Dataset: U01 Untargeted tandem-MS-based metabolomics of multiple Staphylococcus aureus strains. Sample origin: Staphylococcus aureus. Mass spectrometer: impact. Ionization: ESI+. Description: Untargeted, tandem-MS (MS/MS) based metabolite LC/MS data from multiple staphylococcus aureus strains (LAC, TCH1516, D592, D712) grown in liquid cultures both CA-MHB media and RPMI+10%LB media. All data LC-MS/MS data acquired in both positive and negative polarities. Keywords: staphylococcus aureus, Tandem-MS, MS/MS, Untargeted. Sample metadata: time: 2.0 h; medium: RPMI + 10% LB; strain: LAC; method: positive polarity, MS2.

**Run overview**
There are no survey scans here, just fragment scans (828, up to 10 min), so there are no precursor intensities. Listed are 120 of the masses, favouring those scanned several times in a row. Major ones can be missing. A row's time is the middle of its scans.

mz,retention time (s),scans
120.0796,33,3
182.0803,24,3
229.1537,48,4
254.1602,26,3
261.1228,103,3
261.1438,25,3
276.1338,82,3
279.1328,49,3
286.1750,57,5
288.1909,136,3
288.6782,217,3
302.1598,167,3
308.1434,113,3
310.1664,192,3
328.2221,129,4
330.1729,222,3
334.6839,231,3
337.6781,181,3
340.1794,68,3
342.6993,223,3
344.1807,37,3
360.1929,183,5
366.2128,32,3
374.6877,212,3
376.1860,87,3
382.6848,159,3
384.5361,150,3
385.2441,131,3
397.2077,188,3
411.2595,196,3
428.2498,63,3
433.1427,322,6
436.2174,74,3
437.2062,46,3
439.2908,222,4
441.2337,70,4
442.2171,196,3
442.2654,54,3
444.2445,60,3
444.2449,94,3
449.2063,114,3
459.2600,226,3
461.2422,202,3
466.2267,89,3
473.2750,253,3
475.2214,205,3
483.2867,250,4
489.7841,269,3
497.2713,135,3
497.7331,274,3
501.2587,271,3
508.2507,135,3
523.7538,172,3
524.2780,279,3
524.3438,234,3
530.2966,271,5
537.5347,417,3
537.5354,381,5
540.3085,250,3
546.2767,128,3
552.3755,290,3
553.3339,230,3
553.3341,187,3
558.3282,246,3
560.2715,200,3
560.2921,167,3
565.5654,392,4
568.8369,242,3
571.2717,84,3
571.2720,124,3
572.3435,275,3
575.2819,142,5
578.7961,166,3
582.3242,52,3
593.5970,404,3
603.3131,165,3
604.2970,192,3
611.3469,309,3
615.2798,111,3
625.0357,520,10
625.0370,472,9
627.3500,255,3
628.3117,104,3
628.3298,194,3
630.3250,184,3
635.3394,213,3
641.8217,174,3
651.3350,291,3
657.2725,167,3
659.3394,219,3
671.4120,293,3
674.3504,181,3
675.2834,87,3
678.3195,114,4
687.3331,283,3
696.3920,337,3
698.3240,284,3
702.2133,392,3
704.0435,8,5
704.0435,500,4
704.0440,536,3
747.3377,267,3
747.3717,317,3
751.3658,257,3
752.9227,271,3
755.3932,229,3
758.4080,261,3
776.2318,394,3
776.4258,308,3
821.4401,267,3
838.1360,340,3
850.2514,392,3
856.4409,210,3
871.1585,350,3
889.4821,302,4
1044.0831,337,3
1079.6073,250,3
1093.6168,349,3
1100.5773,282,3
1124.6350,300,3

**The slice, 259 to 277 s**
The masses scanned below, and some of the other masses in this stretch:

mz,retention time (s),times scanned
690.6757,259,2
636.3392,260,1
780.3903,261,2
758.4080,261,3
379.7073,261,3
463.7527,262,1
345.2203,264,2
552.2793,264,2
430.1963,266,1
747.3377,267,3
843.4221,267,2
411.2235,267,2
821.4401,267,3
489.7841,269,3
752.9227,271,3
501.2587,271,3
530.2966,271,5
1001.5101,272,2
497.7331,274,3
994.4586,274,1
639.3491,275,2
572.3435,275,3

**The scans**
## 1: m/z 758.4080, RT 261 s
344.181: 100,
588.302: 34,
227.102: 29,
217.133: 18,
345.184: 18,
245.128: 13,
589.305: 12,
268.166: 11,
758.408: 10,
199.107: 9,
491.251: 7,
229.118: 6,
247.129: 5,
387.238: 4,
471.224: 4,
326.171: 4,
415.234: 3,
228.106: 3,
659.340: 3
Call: Fragments: 245.128 C14H17N2O2+, 217.133 C13H17N2O+. Likely formula C37H55N7O10 ([M+H]+, ion C37H56N7O10+). Likely class: Carboxylic acids and derivatives.
Possible structures for C37H55N7O10 [M+H]+ (probability): CC(NC(=O)C(N)C(C)C)C(=O)N1CCCC1C(=O)NC(Cc1ccccc1)C(=O)N1CCCC1C(=O)NC(CCC(=O)O)C(=O)NC(C(=O)O)C(C)C (in silico), p=0.22; none of these, p=0.78

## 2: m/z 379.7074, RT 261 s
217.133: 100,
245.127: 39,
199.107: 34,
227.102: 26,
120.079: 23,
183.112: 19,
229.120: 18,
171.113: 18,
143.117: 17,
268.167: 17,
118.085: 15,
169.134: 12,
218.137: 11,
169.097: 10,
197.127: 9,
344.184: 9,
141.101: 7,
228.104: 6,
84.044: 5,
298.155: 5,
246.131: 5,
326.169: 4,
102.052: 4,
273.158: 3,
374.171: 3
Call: Low-mass fragments fit 118.085 C5H12NO2+, 84.044 C4H6NO+.

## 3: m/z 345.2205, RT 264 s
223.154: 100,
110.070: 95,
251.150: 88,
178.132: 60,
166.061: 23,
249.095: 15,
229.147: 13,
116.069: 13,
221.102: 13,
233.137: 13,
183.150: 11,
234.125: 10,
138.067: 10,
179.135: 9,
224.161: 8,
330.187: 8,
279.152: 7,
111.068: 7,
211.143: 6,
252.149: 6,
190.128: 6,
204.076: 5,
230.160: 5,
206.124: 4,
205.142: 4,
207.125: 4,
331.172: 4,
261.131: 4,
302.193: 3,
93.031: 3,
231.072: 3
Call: Reads as magnesium adduct ion (MgC13H34N2O5Na+).

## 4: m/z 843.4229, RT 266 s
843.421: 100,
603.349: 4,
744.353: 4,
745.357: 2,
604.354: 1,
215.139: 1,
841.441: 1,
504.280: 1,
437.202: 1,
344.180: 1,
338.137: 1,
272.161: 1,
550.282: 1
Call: Likely formula C38H60N8O12 ([M+Na]+, ion C38H60N8NaO12+). This ion alone may not settle the call.

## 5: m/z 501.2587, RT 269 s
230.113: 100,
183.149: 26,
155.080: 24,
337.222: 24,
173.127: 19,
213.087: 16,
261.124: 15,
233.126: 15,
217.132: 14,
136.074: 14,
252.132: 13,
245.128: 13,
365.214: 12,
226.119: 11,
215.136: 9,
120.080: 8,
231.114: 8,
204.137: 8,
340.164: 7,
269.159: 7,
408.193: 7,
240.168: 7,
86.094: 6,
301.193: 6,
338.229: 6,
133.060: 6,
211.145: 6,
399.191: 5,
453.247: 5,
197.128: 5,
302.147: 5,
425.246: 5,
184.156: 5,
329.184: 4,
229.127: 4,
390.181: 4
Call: Low-mass fragments fit 120.080 C8H10N+. Candidate ion formulas, none certain: C27H37N2O7+, score 0.10.

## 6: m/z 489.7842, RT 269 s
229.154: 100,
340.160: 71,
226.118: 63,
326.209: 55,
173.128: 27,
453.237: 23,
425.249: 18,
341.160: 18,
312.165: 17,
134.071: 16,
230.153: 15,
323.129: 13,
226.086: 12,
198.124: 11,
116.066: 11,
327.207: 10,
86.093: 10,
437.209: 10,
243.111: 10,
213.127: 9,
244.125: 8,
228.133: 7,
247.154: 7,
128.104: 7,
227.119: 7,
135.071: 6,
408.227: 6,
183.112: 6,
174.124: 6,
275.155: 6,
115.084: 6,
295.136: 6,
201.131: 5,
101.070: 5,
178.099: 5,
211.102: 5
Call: Low-mass fragments fit 115.084 C5H11N2O+, 101.070 C4H9N2O+.

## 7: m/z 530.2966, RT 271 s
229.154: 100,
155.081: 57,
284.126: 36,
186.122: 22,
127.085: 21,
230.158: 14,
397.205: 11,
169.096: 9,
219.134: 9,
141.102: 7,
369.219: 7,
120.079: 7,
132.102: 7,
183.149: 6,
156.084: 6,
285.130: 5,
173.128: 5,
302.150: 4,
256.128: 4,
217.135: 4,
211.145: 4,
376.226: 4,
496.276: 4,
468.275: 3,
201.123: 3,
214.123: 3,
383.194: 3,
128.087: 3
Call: Assigned ions: 284.126 C17H18NO3+, 229.154 C11H21N2O3+, 186.122 C8H16N3O2+, 169.096 C8H13N2O2+, 155.081 C7H11N2O2+, 127.085 C6H11N2O+. [M+H]+ of C27H39N5O6; a weak lead is CCC(C)C(NC(=O)C1CCCN1C(=O)C(Cc1ccccc1)NC(=O)C1CCCN1C(=O)CN)C(=O)O or something close to it. Likely class: Polypeptides.
Possible structures for C27H39N5O6 [M+H]+ (probability): CCC(C)C(NC(=O)C1CCCN1C(=O)C(Cc1ccccc1)NC(=O)C1CCCN1C(=O)CN)C(=O)O, p=0.29; CC(C)CC(NC(=O)C1CCCN1C(=O)C(Cc1ccccc1)NC(=O)C1CCCN1C(=O)CN)C(=O)O, p=0.17; none of these, p=0.54

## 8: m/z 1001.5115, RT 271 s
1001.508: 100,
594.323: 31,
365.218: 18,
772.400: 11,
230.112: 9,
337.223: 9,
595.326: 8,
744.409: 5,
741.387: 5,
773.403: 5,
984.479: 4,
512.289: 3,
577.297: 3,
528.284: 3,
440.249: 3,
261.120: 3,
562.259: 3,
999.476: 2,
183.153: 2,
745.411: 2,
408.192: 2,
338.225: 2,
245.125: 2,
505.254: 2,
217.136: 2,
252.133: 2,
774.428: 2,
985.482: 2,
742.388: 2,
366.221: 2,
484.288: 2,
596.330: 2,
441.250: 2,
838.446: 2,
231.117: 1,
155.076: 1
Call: Losses from the precursor: NH3 to 984.479. Assigned product ions: 984.479 C50H66N9O12+, 252.133 C12H18N3O3+. [M+H]+ of C50H68N10O12; a weak lead is CCC(C)C(NC(=O)C1CCCN1C(=O)CNC(=O)C1CCCN1C(=O)C(Cc1ccccc1)NC(=O)C1CCCN1C(=O)C(N)Cc1ccc(O)cc1)C(=O)N1CCCC1C(=O)NC(CC(N)=O)C(=O)O or something close to it. Likely class: Carboxylic acids and derivatives.
Possible structures for C50H68N10O12 [M+H]+ (probability): CCC(C)C(NC(=O)C1CCCN1C(=O)CNC(=O)C1CCCN1C(=O)C(Cc1ccccc1)NC(=O)C1CCCN1C(=O)C(N)Cc1ccc(O)cc1)C(=O)N1CCCC1C(=O)NC(CC(N)=O)C(=O)O, p=0.26; none of these, p=0.74

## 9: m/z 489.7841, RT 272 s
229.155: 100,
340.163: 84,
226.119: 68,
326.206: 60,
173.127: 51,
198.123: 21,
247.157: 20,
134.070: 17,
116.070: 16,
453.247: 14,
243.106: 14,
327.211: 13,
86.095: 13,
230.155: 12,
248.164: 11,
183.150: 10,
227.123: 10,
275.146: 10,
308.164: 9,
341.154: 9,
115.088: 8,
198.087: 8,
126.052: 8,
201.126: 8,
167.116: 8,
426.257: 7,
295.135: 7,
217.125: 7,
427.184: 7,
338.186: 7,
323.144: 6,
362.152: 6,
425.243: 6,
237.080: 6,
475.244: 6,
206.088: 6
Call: Low-mass fragments fit 116.070 C5H10NO2+, 86.095 C5H12N+.

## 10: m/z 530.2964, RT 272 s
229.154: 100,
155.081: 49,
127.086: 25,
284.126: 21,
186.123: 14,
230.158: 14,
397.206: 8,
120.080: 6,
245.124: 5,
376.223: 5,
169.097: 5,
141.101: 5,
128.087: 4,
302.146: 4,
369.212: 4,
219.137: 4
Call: Assigned ions: 229.154 C11H21N2O3+, 155.081 C7H11N2O2+, 127.086 C6H11N2O+. [M+H]+ of C27H39N5O6; a weak lead is CCC(C)C(NC(=O)C1CCCN1C(=O)C(Cc1ccccc1)NC(=O)C1CCCN1C(=O)CN)C(=O)O or something close to it. Likely class: Polypeptides.
Possible structures for C27H39N5O6 [M+H]+ (probability): CCC(C)C(NC(=O)C1CCCN1C(=O)C(Cc1ccccc1)NC(=O)C1CCCN1C(=O)CN)C(=O)O, p=0.29; CC(C)CC(NC(=O)C1CCCN1C(=O)C(Cc1ccccc1)NC(=O)C1CCCN1C(=O)CN)C(=O)O, p=0.17; none of these, p=0.54

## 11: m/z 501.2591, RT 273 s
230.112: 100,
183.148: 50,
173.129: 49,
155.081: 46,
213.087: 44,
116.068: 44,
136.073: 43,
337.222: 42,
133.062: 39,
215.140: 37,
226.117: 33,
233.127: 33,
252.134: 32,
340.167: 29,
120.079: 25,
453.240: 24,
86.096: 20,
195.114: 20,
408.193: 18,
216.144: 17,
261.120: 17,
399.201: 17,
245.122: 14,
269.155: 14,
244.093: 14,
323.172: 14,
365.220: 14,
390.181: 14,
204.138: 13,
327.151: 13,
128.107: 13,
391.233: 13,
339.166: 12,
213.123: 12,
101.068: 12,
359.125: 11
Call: Low-mass fragments fit 86.096 C5H12N+.

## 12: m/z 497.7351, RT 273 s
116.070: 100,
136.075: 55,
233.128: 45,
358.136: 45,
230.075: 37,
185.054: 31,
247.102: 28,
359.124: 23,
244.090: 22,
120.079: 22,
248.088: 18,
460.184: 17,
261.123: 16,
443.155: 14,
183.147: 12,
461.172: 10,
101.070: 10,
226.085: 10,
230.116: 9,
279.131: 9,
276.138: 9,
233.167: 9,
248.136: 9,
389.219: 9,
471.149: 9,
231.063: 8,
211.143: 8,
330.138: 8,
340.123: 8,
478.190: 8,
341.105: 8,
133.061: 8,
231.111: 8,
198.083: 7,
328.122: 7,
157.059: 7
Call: Low-mass fragments fit 116.070 C5H10NO2+, 101.070 C4H9N2O+.

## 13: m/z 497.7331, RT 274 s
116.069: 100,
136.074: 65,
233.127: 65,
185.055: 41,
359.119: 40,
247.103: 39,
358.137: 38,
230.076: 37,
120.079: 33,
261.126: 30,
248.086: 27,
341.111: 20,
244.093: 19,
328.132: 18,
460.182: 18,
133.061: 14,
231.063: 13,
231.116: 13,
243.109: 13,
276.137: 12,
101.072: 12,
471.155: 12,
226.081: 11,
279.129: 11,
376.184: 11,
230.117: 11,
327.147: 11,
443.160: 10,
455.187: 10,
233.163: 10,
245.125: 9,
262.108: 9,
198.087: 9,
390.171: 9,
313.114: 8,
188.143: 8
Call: Low-mass fragments fit 120.079 C8H10N+, 116.069 C5H10NO2+.

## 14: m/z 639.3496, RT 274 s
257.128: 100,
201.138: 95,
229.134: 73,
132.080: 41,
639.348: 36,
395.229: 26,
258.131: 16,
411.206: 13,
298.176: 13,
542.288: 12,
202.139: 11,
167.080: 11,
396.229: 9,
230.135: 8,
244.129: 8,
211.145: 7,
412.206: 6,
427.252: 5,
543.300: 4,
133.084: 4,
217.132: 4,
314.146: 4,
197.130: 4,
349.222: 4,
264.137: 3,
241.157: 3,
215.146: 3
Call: Assigned ions: 427.252 C20H35N4O6+, 411.206 C20H31N2O7+, 211.145 C16H19+, 201.138 C13H17N2+, 167.080 C8H11N2O2+, 132.080 C9H10N+. Likely formula C33H46N6O7 ([M+H]+, ion C33H47N6O7+).

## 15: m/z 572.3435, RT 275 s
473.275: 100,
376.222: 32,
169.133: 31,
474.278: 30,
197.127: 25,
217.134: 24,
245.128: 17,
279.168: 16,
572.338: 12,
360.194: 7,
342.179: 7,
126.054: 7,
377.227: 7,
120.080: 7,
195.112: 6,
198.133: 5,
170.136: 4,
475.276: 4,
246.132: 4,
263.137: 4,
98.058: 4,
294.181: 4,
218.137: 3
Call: Assigned product ions: 197.127 C10H17N2O2+, 169.133 C9H17N2O+. [M+H]+ of C30H45N5O6; a weak lead is CC(C)CC(NC(=O)C(Cc1ccccc1)NC(=O)C1CCCN1C(=O)C1CCCN1C(=O)C(N)C(C)C)C(=O)O or something close to it. Likely class: Polypeptides.

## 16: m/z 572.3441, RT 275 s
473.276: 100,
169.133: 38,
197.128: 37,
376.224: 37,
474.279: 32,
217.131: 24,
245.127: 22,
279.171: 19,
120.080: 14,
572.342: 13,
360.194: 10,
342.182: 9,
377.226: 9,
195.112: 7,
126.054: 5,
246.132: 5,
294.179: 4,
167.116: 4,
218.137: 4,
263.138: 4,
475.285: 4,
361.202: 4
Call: Fragment formulas: 197.128 C10H17N2O2+, 169.133 C9H17N2O+. [M+H]+ of C30H45N5O6; a weak lead is CC(C)CC(NC(=O)C(Cc1ccccc1)NC(=O)C1CCCN1C(=O)C1CCCN1C(=O)C(N)C(C)C)C(=O)O or something close to it. Likely class: Polypeptides.
Possible structures for C30H45N5O6 [M+H]+ (probability): CC(C)CC(NC(=O)C(Cc1ccccc1)NC(=O)C1CCCN1C(=O)C1CCCN1C(=O)C(N)C(C)C)C(=O)O, p=0.30; CCC(C)C(NC(=O)C(Cc1ccccc1)NC(=O)C1CCCN1C(=O)C1CCCN1C(=O)C(N)C(C)C)C(=O)O (in silico), p=0.03; none of these, p=0.67

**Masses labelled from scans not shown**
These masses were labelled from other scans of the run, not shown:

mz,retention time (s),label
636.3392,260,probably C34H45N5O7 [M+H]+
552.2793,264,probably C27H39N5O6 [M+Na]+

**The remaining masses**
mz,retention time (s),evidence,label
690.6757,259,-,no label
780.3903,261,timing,probably [M+Na]+ of the molecule that gives 758.4080 (C37H55N7O10)
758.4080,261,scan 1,probably C37H55N7O10 [M+H]+
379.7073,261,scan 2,no label
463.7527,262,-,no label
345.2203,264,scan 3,probably a magnesium adduct ion
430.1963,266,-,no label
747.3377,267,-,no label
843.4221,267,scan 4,probably C38H60N8O12 [M+Na]+
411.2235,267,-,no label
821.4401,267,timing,probably [M+H]+ of the molecule that gives 843.4221 (C38H60N8O12)
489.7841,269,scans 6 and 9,no label
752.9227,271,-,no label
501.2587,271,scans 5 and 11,no label
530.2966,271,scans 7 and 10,"tentatively CCC(C)C(NC(=O)C1CCCN1C(=O)C(Cc1ccccc1)NC(=O)C1CCCN1C(=O)CN)C(=O)O or an isomer, C27H39N5O6 [M+H]+"
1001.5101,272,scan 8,"tentatively CCC(C)C(NC(=O)C1CCCN1C(=O)CNC(=O)C1CCCN1C(=O)C(Cc1ccccc1)NC(=O)C1CCCN1C(=O)C(N)Cc1ccc(O)cc1)C(=O)N1CCCC1C(=O)NC(CC(N)=O)C(=O)O or an isomer, C50H68N10O12 [M+H]+"
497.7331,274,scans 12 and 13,no label
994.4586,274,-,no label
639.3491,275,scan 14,probably C33H46N6O7 [M+H]+
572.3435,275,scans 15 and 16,"tentatively CC(C)CC(NC(=O)C(Cc1ccccc1)NC(=O)C1CCCN1C(=O)C1CCCN1C(=O)C(N)C(C)C)C(=O)O or an isomer, C30H45N5O6 [M+H]+"

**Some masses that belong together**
- At 261 s, 2 masses probably come from one molecule, C37H55N7O10: 758.4080 [M+H]+ and 780.3903 [M+Na]+.
- At 267 s, 2 masses probably come from one molecule, C38H60N8O12: 843.4221 [M+Na]+ and 821.4401 [M+H]+.